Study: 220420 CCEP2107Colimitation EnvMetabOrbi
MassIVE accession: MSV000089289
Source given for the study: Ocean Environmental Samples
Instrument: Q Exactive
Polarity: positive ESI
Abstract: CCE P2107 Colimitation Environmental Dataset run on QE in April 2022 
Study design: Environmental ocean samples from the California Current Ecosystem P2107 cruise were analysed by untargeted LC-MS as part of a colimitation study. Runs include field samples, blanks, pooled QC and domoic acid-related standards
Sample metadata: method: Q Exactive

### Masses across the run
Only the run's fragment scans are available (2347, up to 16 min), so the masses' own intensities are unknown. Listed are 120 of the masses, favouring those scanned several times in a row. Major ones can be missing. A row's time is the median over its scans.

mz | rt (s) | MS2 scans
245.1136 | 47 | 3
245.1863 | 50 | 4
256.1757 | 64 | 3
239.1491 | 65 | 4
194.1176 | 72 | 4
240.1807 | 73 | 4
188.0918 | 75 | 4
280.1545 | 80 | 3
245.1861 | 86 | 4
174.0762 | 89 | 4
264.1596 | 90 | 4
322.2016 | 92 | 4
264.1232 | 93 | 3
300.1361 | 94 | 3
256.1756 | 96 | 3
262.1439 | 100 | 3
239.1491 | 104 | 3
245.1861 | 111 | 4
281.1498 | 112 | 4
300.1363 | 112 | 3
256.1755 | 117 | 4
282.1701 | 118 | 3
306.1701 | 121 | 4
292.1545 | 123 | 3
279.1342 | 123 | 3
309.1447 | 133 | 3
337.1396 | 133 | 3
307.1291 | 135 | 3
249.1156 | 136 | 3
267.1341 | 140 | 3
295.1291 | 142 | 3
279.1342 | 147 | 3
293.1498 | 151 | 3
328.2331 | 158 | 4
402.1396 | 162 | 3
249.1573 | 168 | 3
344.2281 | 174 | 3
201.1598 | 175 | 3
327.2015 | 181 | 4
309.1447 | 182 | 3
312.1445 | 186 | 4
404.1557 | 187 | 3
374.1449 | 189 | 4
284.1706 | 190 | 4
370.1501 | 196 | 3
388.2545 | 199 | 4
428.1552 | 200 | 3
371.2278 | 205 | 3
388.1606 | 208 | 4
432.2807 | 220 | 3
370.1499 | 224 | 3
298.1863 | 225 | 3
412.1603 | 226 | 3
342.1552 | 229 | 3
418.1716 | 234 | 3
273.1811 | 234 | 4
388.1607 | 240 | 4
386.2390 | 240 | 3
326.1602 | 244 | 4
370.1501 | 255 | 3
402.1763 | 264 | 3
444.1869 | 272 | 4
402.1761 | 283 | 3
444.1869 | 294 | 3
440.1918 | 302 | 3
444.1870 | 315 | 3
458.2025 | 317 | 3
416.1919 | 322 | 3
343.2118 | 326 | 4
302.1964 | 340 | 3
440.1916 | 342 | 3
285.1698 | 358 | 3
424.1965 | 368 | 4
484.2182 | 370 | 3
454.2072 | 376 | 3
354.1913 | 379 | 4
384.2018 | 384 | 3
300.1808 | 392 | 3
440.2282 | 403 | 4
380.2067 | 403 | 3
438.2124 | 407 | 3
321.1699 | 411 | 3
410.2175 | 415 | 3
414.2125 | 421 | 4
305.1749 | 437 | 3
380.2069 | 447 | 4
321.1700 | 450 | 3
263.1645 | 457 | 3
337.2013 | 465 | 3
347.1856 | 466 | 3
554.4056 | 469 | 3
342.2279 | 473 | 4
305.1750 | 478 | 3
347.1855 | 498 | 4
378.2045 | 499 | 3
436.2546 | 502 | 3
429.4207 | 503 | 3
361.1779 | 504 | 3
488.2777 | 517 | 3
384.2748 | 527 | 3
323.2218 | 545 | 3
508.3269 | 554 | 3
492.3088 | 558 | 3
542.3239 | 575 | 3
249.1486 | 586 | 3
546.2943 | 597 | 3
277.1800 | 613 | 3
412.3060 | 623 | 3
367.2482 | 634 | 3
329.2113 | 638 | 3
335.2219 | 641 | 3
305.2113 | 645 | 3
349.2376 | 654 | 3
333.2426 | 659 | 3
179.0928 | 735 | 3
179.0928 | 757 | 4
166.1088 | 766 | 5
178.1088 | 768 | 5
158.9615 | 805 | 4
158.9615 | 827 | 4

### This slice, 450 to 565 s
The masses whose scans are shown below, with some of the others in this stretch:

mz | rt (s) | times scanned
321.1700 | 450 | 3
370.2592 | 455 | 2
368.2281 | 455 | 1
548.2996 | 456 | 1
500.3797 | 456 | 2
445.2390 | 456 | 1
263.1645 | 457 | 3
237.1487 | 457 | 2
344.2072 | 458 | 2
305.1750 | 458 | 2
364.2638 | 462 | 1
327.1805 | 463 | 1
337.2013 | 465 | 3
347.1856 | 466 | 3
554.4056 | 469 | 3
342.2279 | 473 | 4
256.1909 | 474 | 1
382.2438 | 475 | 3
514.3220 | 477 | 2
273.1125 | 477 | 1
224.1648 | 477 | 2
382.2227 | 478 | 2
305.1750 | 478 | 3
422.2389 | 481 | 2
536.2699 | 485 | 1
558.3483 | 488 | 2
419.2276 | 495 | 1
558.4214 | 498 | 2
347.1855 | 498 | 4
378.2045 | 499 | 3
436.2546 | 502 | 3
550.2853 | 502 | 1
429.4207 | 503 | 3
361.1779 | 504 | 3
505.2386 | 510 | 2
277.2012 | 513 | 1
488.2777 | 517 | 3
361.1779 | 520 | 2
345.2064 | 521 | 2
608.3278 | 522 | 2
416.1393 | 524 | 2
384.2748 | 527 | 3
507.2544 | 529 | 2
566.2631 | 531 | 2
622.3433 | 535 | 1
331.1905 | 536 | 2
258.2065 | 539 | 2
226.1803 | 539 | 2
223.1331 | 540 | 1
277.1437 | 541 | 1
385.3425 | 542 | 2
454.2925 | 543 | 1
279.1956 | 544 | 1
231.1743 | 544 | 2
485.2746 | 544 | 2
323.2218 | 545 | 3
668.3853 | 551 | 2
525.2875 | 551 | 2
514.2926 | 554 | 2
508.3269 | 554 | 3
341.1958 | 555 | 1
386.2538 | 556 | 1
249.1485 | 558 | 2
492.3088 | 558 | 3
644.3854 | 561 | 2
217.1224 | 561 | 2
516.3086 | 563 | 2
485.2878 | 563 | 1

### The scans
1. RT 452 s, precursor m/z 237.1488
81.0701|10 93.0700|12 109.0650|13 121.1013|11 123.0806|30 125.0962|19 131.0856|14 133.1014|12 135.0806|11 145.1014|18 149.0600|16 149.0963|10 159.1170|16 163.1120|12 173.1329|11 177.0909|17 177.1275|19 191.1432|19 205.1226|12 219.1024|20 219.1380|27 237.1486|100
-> C14H21O3+; most likely C14H20O3 as [M+H]+. No structure assigned. Confidence 0.87.
Peak formulas, by exact mass: 237.1486: C14H21O3+ precursor; 219.1380: C14H19O2+ (H2O lost); 205.1226: C13H17O2+ (CH4O lost); 191.1432: C13H19O+ (CH2O2 lost); 177.1275: C12H17O+ (C2H4O2 lost); 177.0909: C11H13O2+ (C3H8O lost); 173.1329: C13H17+ (CH2O2 + H2O lost); 163.1120: C11H15O+ (C3H6O2 lost); 159.1170: C12H15+ (C2H6O3 lost); 149.0963: C10H13O+ (C4H8O2 lost); 149.0600: C9H9O2+ (C5H12O lost); 145.1014: C11H13+ (C3H8O3 lost); 135.0806: C9H11O+; 133.1014: C10H13+; 131.0856: C10H11+; 125.0962: C8H13O+; 123.0806: C8H11O+; 121.1013: C9H13+; 109.0650: C7H9O+; 93.0700: C7H9+; 81.0701: C6H9+

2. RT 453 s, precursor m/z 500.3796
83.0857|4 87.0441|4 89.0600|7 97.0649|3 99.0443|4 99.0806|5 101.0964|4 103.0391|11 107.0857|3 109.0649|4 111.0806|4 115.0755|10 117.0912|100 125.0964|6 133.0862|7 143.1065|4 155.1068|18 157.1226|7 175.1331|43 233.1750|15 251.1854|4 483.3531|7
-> Likely PPG (8), CC(O)COC(C)COC(C)COC(C)COC(C)COC(C)COC(C)COC(C)CO (C24H50O9, [M+NH4]+). Confidence 0.73. Likely class: Organooxygen compounds.
Possible structures for C24H50O9 [M+NH4]+ (probability): PPG (8), CC(O)COC(C)COC(C)COC(C)COC(C)COC(C)COC(C)COC(C)CO, p=0.73; OCCCOCCCOCCCOCCCOCCCOCCCOCCCOCCCO, p=0.05; CC(O)COC(C)COC(C)COC(C)COCC(C)OCC(C)OCC(C)OCC(C)O, p=0.04; other, p=0.18
Peak formulas, by exact mass: 483.3531: C24H51O9+ (NH3 lost); 233.1750: C12H25O4+; 175.1331: C9H19O3+; 157.1226: C9H17O2+; 155.1068: C9H15O2+; 133.0862: C6H13O3+; 125.0964: C8H13O+; 117.0912: C6H13O2+; 115.0755: C6H11O2+; 111.0806: C7H11O+; 103.0391: C4H7O3+; 101.0964: C6H13O+; 99.0806: C6H11O+; 89.0600: C4H9O2+ from *COC(C)CO

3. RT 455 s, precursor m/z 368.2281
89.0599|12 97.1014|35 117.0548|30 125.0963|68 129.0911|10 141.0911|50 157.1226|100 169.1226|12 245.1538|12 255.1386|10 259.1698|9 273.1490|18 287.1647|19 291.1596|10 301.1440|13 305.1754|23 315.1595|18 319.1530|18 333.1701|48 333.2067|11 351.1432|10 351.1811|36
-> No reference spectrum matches. Tentative formulas, best first: C16H34NO8+ 0.21. By mass alone: 157.1226 C9H17O2+, 141.0911 C8H13O2+, 129.0911 C7H13O2+, 125.0963 C8H13O+, 117.0548 C5H9O3+, 97.1014 C7H13+, 89.0599 C4H9O2+.

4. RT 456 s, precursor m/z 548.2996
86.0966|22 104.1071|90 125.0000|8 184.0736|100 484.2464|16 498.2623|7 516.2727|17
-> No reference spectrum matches. Tentative formulas, best first: C26H47NO9P+ 0.21. Precursor loses CH4O to 516.2727. By mass alone: 104.1071 C5H14NO+, 86.0966 C5H12N+. Often a marker: 104.1071 (choline); isomers are possible.

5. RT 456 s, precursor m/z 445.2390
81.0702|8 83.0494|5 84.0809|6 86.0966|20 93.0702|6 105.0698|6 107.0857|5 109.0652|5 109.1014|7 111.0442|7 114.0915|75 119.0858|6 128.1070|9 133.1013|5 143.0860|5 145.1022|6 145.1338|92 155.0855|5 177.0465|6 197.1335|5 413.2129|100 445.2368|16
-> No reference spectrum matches. No confident formula. Precursor loses CH4O to 413.2129. By mass alone: 145.1338 C7H17N2O+, 133.1013 C10H13+, 128.1070 C7H14NO+, 119.0858 C9H11+, 114.0915 C6H12NO+, 111.0442 C6H7O2+, 109.1014 C8H13+, 107.0857 C8H11+, 105.0698 C8H9+, 93.0702 C7H9+, 86.0966 C5H12N+, 84.0809 C5H10N+, 81.0702 C6H9+. Often a marker: 86.0966 (leucine or isoleucine immonium); isomers are possible.

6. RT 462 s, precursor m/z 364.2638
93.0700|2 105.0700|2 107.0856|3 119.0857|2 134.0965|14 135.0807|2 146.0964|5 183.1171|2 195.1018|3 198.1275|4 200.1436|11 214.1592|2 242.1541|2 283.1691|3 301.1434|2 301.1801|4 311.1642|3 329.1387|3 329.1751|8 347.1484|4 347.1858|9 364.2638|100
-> Ion formula C25H34NO+; adduct and structure open. Confidence 0.93.
Peak formulas, by exact mass: 364.2638: C25H34NO+ precursor; 242.1541: C16H20NO+; 214.1592: C15H20N+; 200.1436: C14H18N+; 198.1275: C14H16N+; 183.1171: C14H15+; 146.0964: C10H12N+; 135.0807: C9H11O+; 134.0965: C9H12N+; 119.0857: C9H11+; 107.0856: C8H11+; 105.0700: C8H9+; 93.0700: C7H9+

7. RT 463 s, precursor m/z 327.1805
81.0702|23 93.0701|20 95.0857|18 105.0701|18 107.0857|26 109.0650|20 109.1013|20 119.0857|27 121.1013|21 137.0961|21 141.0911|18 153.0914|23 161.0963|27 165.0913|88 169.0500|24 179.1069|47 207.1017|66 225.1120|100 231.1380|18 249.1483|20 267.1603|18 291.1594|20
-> C17H27O6+; most likely C17H26O6 as [M+H]+. No structure assigned. Confidence 0.83.
Peak formulas, by exact mass: 291.1594: C17H23O4+ (2 H2O lost); 267.1603: C15H23O4+ (C2H4O2 lost); 249.1483: C15H21O3+ (C2H6O3 lost); 231.1380: C15H19O2+; 225.1120: C12H17O4+; 207.1017: C12H15O3+; 179.1069: C11H15O2+; 169.0500: C8H9O4+; 165.0913: C10H13O2+; 161.0963: C11H13O+; 153.0914: C9H13O2+; 141.0911: C8H13O2+; 137.0961: C9H13O+; 121.1013: C9H13+; 119.0857: C9H11+; 109.1013: C8H13+; 109.0650: C7H9O+; 107.0857: C8H11+; 105.0701: C8H9+; 95.0857: C7H11+; 93.0701: C7H9+; 81.0702: C6H9+

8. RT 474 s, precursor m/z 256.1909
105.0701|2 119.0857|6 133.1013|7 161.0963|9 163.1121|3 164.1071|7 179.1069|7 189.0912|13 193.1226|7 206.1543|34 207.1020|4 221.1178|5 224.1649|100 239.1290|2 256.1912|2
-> Ion formula C14H26NO3+; adduct and structure open. Confidence 0.94.
Peak formulas, by exact mass: 256.1912: C14H26NO3+ precursor; 224.1649: C13H22NO2+ (CH4O lost); 206.1543: C13H20NO+; 193.1226: C12H17O2+; 179.1069: C11H15O2+; 161.0963: C11H13O+; 133.1013: C10H13+; 119.0857: C9H11+

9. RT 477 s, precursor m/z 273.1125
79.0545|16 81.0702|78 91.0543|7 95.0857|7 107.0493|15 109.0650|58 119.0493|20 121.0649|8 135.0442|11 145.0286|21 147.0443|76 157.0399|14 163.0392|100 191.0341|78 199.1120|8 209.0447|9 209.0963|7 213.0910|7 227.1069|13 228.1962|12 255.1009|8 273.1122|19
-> Ion formula C16H17O4+; adduct and structure open. Confidence 1.00.
Peak formulas, by exact mass: 273.1122: C16H17O4+ precursor; 255.1009: C16H15O3+ (H2O lost); 227.1069: C15H15O2+ (CH2O2 lost); 213.0910: C14H13O2+ (C2H4O2 lost); 209.0963: C15H13O+ (CH2O2 + H2O lost); 199.1120: C14H15O+ (C2H2O3 lost); 191.0341: C10H7O4+ (C6H10 lost); 163.0392: C9H7O3+; 147.0443: C9H7O2+; 145.0286: C9H5O2+; 135.0442: C8H7O2+; 121.0649: C8H9O+; 119.0493: C8H7O+; 109.0650: C7H9O+; 107.0493: C7H7O+; 95.0857: C7H11+; 91.0543: C7H7+; 81.0702: C6H9+; 79.0545: C6H7+

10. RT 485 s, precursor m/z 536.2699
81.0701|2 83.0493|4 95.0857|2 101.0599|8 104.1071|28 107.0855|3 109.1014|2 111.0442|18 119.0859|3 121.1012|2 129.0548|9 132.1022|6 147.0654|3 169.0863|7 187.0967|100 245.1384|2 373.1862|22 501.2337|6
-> Ion formula C24H42NO12+; adduct and structure open. Confidence 0.98. Likely class: Carboxylic acids and derivatives.
Peak formulas, by exact mass: 501.2337: C24H37O11+ (H2O + NH3 lost); 373.1862: C18H29O8+; 187.0967: C9H15O4+; 169.0863: C9H13O3+; 129.0548: C6H9O3+; 111.0442: C6H7O2+; 101.0599: C5H9O2+

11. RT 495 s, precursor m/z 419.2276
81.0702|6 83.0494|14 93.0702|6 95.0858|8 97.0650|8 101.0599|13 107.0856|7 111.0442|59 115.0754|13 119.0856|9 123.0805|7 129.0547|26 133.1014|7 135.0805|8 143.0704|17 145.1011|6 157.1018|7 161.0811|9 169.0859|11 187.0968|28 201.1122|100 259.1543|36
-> [M+H]+ of C20H34O9; probably (AA-BD)2 linear, O=C(O)CCCCC(=O)OCCCCOC(=O)CCCCC(=O)OCCCCO or a near isomer. Confidence 0.81.
Peak formulas, by exact mass: 259.1543: C13H23O5+; 201.1122: C10H17O4+; 187.0968: C9H15O4+; 169.0859: C9H13O3+; 161.0811: C7H13O4+; 157.1018: C12H13+; 145.1011: C11H13+; 143.0704: C7H11O3+; 135.0805: C9H11O+; 133.1014: C10H13+; 129.0547: C6H9O3+; 123.0805: C8H11O+; 119.0856: C9H11+; 115.0754: C6H11O2+; 111.0442: C6H7O2+; 107.0856: C8H11+; 101.0599: C5H9O2+; 97.0650: C6H9O+; 95.0858: C7H11+; 93.0702: C7H9+; 83.0494: C5H7O+; 81.0702: C6H9+

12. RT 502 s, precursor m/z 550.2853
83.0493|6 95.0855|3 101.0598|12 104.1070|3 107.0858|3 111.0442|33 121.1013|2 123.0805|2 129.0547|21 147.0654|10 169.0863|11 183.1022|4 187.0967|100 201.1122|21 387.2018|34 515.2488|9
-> C25H44NO12+; most likely C25H40O12 as [M+NH4]+. No structure assigned. Confidence 0.95. Likely class: Carboxylic acids and derivatives.
Peak formulas, by exact mass: 515.2488: C25H39O11+ (H2O + NH3 lost); 387.2018: C19H31O8+; 201.1122: C10H17O4+; 187.0967: C9H15O4+; 183.1022: C10H15O3+; 169.0863: C9H13O3+; 147.0654: C6H11O4+; 129.0547: C6H9O3+; 111.0442: C6H7O2+; 101.0598: C5H9O2+; 83.0493: C5H7O+

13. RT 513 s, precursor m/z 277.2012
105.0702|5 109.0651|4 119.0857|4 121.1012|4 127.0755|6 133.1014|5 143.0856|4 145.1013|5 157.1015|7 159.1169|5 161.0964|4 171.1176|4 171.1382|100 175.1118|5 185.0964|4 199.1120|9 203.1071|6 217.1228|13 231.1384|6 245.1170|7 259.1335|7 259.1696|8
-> C14H29O5+; most likely C14H28O5 as [M+H]+. No structure assigned. Confidence 0.98.
Possible structures for C14H28O5 [M+H]+ (probability): 2-[2-(2-hydroxyethoxy)ethoxy]ethyl octanoate, CCCCCCCC(=O)OCCOCCOCCO, p=0.18; other, p=0.82
Peak formulas, by exact mass: 175.1118: C12H15O+; 171.1382: C10H19O2+; 161.0964: C11H13O+; 159.1169: C12H15+; 145.1013: C11H13+; 143.0856: C11H11+; 133.1014: C10H13+; 127.0755: C7H11O2+; 121.1012: C9H13+; 119.0857: C9H11+; 109.0651: C7H9O+; 105.0702: C8H9+

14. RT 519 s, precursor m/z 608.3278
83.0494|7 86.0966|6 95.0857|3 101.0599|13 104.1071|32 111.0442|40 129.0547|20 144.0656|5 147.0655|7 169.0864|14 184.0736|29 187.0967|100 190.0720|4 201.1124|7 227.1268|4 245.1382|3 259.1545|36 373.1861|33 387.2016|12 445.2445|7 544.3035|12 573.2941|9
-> Ion formula C28H50NO13+; adduct and structure open. Confidence 0.99.
Peak formulas, by exact mass: 445.2445: C22H37O9+; 387.2016: C19H31O8+; 373.1861: C18H29O8+; 259.1545: C13H23O5+; 201.1124: C10H17O4+; 187.0967: C9H15O4+; 169.0864: C9H13O3+; 147.0655: C6H11O4+; 129.0547: C6H9O3+; 111.0442: C6H7O2+; 101.0599: C5H9O2+; 83.0494: C5H7O+

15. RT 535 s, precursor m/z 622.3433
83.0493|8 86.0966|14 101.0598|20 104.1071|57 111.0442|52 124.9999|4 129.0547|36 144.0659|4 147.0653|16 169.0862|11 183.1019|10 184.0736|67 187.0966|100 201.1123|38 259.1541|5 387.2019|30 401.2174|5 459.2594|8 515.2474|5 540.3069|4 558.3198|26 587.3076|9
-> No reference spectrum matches. No confident formula. By mass alone: 169.0862 C9H13O3+, 147.0653 C6H11O4+, 129.0547 C6H9O3+, 111.0442 C6H7O2+, 104.1071 C5H14NO+, 101.0598 C5H9O2+, 86.0966 C5H12N+, 83.0493 C5H7O+. Often a marker: 104.1071 (choline); isomers are possible.

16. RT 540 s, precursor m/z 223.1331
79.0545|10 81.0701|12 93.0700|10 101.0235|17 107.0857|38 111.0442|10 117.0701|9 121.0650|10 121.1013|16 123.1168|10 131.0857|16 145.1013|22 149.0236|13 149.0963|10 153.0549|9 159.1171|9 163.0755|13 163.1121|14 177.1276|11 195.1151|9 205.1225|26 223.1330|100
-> Ion formula C13H19O3+; adduct and structure open. Confidence 0.99.
Peak formulas, by exact mass: 223.1330: C13H19O3+ precursor; 205.1225: C13H17O2+ (H2O lost); 177.1276: C12H17O+ (CH2O2 lost); 163.1121: C11H15O+ (C2H4O2 lost); 163.0755: C10H11O2+ (C3H8O lost); 159.1171: C12H15+ (CH2O2 + H2O lost); 153.0549: C8H9O3+ (C5H10 lost); 149.0963: C10H13O+ (C3H6O2 lost); 145.1013: C11H13+ (C2H6O3 lost); 131.0857: C10H11+ (C3H8O3 lost); 123.1168: C9H15+; 121.1013: C9H13+; 121.0650: C8H9O+; 117.0701: C9H9+; 111.0442: C6H7O2+; 107.0857: C8H11+; 101.0235: C4H5O3+; 93.0700: C7H9+; 81.0701: C6H9+; 79.0545: C6H7+

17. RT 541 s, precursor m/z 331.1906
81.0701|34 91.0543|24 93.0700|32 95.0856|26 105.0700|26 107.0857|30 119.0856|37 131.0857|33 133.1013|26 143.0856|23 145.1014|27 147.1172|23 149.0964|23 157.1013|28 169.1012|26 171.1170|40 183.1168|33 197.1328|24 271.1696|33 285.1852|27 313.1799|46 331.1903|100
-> Ion formula C20H27O4+; adduct and structure open. Confidence 1.00.
Peak formulas, by exact mass: 331.1903: C20H27O4+ precursor; 313.1799: C20H25O3+ (H2O lost); 285.1852: C19H25O2+ (CH2O2 lost); 271.1696: C18H23O2+ (C2H4O2 lost); 197.1328: C15H17+; 183.1168: C14H15+; 171.1170: C13H15+; 169.1012: C13H13+; 157.1013: C12H13+; 149.0964: C10H13O+; 147.1172: C11H15+; 145.1014: C11H13+; 143.0856: C11H11+; 133.1013: C10H13+; 131.0857: C10H11+; 119.0856: C9H11+; 107.0857: C8H11+; 105.0700: C8H9+; 95.0856: C7H11+; 93.0700: C7H9+; 91.0543: C7H7+; 81.0701: C6H9+

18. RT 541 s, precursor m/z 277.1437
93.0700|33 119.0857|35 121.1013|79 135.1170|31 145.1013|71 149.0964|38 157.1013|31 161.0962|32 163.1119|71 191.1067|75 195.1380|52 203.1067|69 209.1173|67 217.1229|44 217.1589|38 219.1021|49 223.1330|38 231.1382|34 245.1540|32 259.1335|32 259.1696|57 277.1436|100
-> Ion formula C16H21O4+; adduct and structure open. Confidence 0.98.
Peak formulas, by exact mass: 277.1436: C16H21O4+ precursor; 259.1335: C16H19O3+ (H2O lost); 231.1382: C15H19O2+ (CH2O2 lost); 223.1330: C13H19O3+ (C3H2O lost); 219.1021: C13H15O3+ (C3H6O lost); 217.1229: C14H17O2+ (C2H4O2 lost); 209.1173: C12H17O3+ (C4H4O lost); 203.1067: C13H15O2+ (C3H6O2 lost); 195.1380: C12H19O2+ (C4H2O2 lost); 191.1067: C12H15O2+ (C4H6O2 lost); 163.1119: C11H15O+; 161.0962: C11H13O+; 157.1013: C12H13+; 149.0964: C10H13O+; 145.1013: C11H13+; 135.1170: C10H15+; 121.1013: C9H13+; 119.0857: C9H11+; 93.0700: C7H9+

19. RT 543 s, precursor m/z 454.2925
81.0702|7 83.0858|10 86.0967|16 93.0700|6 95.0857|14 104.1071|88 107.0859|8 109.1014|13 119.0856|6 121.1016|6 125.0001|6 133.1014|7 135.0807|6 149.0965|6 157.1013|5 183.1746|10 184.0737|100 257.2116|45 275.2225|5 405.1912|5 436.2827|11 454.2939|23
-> [M+H]+ of LPC 13:0, C21H44NO7P (rule-based lipid annotation).
Peak formulas, by exact mass: 454.2939: C21H45NO7P+ precursor; 436.2827: C21H43NO6P+ (H2O lost); 275.2225: C15H31O4+; 257.2116: C15H29O3+; 184.0737: C5H15NO4P+; 183.1746: C12H23O+; 157.1013: C12H13+; 149.0965: C10H13O+; 135.0807: C9H11O+; 133.1014: C10H13+; 125.0001: C2H6O4P+; 121.1016: C9H13+; 119.0856: C9H11+; 109.1014: C8H13+; 107.0859: C8H11+; 104.1071: C5H14NO+; 95.0857: C7H11+; 93.0700: C7H9+; 86.0967: C5H12N+; 83.0858: C6H11+; 81.0702: C6H9+

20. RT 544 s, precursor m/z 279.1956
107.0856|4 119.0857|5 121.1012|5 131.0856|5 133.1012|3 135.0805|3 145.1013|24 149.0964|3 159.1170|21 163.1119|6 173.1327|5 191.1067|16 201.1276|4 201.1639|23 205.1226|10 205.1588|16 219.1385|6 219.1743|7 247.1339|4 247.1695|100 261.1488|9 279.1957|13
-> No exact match. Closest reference: Methyl jasmonate, CCC=CCC1C(=O)CCC1CC(=O)OC ([M+H]+ 225.1485), shifted by +54.0470 (+C4H6). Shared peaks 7, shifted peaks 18. Formula C17H26O3, [M+H]+. Treat the relationship as a lead only.
Peak formulas, by exact mass: 279.1957: C17H27O3+ precursor; 247.1695: C16H23O2+ (CH4O lost); 219.1743: C15H23O+ (C2H4O2 lost); 219.1385: C14H19O2+ (C3H8O lost); 205.1588: C14H21O+ (C3H6O2 lost); 205.1226: C13H17O2+ (C4H10O lost); 201.1639: C15H21+ (C2H6O3 lost); 191.1067: C12H15O2+ (C5H12O lost); 173.1327: C13H17+; 163.1119: C11H15O+; 159.1170: C12H15+; 149.0964: C10H13O+; 145.1013: C11H13+; 133.1012: C10H13+; 131.0856: C10H11+; 121.1012: C9H13+; 119.0857: C9H11+; 107.0856: C8H11+

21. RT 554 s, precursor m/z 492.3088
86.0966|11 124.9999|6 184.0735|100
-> Ion formula C24H47NO7P+; adduct and structure open. Confidence 0.99. Likely class: Glycerophospholipids.
Peak formulas, by exact mass: 184.0735: C5H15NO4P+; 124.9999: C2H6O4P+; 86.0966: C5H12N+

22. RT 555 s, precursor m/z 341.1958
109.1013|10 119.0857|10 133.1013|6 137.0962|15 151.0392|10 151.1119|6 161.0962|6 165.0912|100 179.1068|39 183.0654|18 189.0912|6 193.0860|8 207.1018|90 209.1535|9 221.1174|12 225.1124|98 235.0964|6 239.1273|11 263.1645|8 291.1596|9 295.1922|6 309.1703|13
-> Ion formula C18H29O6+; adduct and structure open. Confidence 0.99.
Peak formulas, by exact mass: 309.1703: C17H25O5+ (CH4O lost); 291.1596: C17H23O4+; 263.1645: C16H23O3+ (C2H6O3 lost); 239.1273: C13H19O4+; 225.1124: C12H17O4+; 221.1174: C13H17O3+; 209.1535: C13H21O2+; 207.1018: C12H15O3+; 193.0860: C11H13O3+; 183.0654: C9H11O4+; 179.1068: C11H15O2+; 165.0912: C10H13O2+; 161.0962: C11H13O+; 151.1119: C10H15O+; 151.0392: C8H7O3+; 137.0962: C9H13O+; 133.1013: C10H13+; 119.0857: C9H11+; 109.1013: C8H13+

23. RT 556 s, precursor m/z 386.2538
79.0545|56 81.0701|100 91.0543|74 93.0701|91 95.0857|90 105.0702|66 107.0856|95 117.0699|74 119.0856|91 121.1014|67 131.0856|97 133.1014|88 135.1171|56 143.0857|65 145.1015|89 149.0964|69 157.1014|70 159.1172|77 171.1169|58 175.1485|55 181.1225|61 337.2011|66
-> Ion formula C20H36NO6+; adduct and structure open. Confidence 1.00.
Peak formulas, by exact mass: 337.2011: C19H29O5+; 181.1225: C11H17O2+; 175.1485: C13H19+; 171.1169: C13H15+; 159.1172: C12H15+; 157.1014: C12H13+; 149.0964: C10H13O+; 145.1015: C11H13+; 143.0857: C11H11+; 135.1171: C10H15+; 133.1014: C10H13+; 131.0856: C10H11+; 121.1014: C9H13+; 119.0856: C9H11+; 117.0699: C9H9+; 107.0856: C8H11+; 105.0702: C8H9+; 95.0857: C7H11+; 93.0701: C7H9+; 91.0543: C7H7+; 81.0701: C6H9+; 79.0545: C6H7+

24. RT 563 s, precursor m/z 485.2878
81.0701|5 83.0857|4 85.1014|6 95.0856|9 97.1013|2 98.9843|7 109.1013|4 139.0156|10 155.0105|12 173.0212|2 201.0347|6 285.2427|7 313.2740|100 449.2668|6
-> [M+H]+ of C22H45O9P. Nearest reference: LPG 16:0; the fit is partial. (lysophosphatidylglycerol).
Peak formulas, by exact mass: 449.2668: C22H42O7P+ (2 H2O lost); 313.2740: C19H37O3+; 173.0212: C3H10O6P+; 155.0105: C3H8O5P+; 109.1013: C8H13+

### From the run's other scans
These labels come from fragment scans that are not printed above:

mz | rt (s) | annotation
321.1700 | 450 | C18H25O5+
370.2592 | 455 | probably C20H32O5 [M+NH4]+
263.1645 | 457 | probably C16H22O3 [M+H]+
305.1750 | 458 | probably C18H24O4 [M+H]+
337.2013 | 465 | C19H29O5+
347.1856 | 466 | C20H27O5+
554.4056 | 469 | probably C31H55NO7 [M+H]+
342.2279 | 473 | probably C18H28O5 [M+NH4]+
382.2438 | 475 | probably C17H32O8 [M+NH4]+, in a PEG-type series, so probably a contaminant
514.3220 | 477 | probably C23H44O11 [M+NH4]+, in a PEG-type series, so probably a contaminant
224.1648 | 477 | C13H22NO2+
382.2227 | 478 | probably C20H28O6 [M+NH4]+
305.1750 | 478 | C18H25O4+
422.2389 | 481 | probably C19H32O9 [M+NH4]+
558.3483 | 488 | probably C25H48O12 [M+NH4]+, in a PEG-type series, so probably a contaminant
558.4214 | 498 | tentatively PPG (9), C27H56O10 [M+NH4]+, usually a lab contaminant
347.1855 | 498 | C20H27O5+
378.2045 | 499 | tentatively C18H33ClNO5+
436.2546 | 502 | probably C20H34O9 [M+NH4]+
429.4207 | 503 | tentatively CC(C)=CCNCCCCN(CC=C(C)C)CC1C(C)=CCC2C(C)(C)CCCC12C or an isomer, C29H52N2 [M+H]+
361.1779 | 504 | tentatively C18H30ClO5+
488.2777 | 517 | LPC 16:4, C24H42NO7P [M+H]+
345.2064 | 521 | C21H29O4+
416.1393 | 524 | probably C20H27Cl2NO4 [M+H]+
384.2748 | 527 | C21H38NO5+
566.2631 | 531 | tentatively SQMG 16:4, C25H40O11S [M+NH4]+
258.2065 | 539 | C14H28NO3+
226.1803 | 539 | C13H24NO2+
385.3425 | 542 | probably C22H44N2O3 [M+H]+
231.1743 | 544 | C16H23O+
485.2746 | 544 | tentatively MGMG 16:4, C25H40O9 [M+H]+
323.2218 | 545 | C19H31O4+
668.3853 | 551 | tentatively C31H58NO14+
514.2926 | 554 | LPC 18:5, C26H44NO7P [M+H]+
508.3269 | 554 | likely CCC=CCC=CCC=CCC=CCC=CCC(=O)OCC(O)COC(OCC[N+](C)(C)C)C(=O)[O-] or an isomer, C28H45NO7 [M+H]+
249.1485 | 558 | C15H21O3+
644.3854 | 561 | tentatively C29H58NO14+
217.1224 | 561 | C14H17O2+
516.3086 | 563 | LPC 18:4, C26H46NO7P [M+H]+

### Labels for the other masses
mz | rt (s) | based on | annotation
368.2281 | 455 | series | likely a PEG-type polymer or detergent, in a series 44.026 Da apart in neutral mass
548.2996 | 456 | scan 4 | unknown
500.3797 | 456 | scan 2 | likely PPG (8), C24H50O9 [M+NH4]+, usually a lab contaminant
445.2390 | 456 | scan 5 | unknown
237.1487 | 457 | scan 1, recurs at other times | probably C14H20O3 [M+H]+ (perhaps background, or a peak's tail)
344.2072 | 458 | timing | probably [M+NH4]+ of the molecule that gives 327.1805 (C17H26O6)
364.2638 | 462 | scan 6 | C25H34NO+
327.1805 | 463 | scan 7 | probably C17H26O6 [M+H]+
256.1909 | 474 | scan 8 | C14H26NO3+
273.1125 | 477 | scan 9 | C16H17O4+
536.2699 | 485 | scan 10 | C24H42NO12+
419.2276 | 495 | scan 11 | likely (AA-BD)2 linear or an isomer, C20H34O9 [M+H]+, usually a lab contaminant
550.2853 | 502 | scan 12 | probably C25H40O12 [M+NH4]+
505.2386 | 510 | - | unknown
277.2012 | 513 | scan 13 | probably C14H28O5 [M+H]+
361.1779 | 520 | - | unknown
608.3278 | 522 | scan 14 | C28H50NO13+
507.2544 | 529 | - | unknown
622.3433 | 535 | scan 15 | unknown
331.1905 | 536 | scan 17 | C20H27O4+
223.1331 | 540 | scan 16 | C13H19O3+
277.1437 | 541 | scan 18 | C16H21O4+
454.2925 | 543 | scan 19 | LPC 13:0, C21H44NO7P [M+H]+
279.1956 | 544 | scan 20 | probably C17H26O3 [M+H]+
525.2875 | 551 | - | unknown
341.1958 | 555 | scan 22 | C18H29O6+
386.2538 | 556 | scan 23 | C20H36NO6+
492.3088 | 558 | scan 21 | C24H47NO7P+
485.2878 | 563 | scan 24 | tentatively LPG 16:0 or an isomer, C22H45O9P [M+H]+

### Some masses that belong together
- At 463 s, 2 masses probably come from one molecule, C17H26O6: 327.1805 [M+H]+ and 344.2072 [M+NH4]+.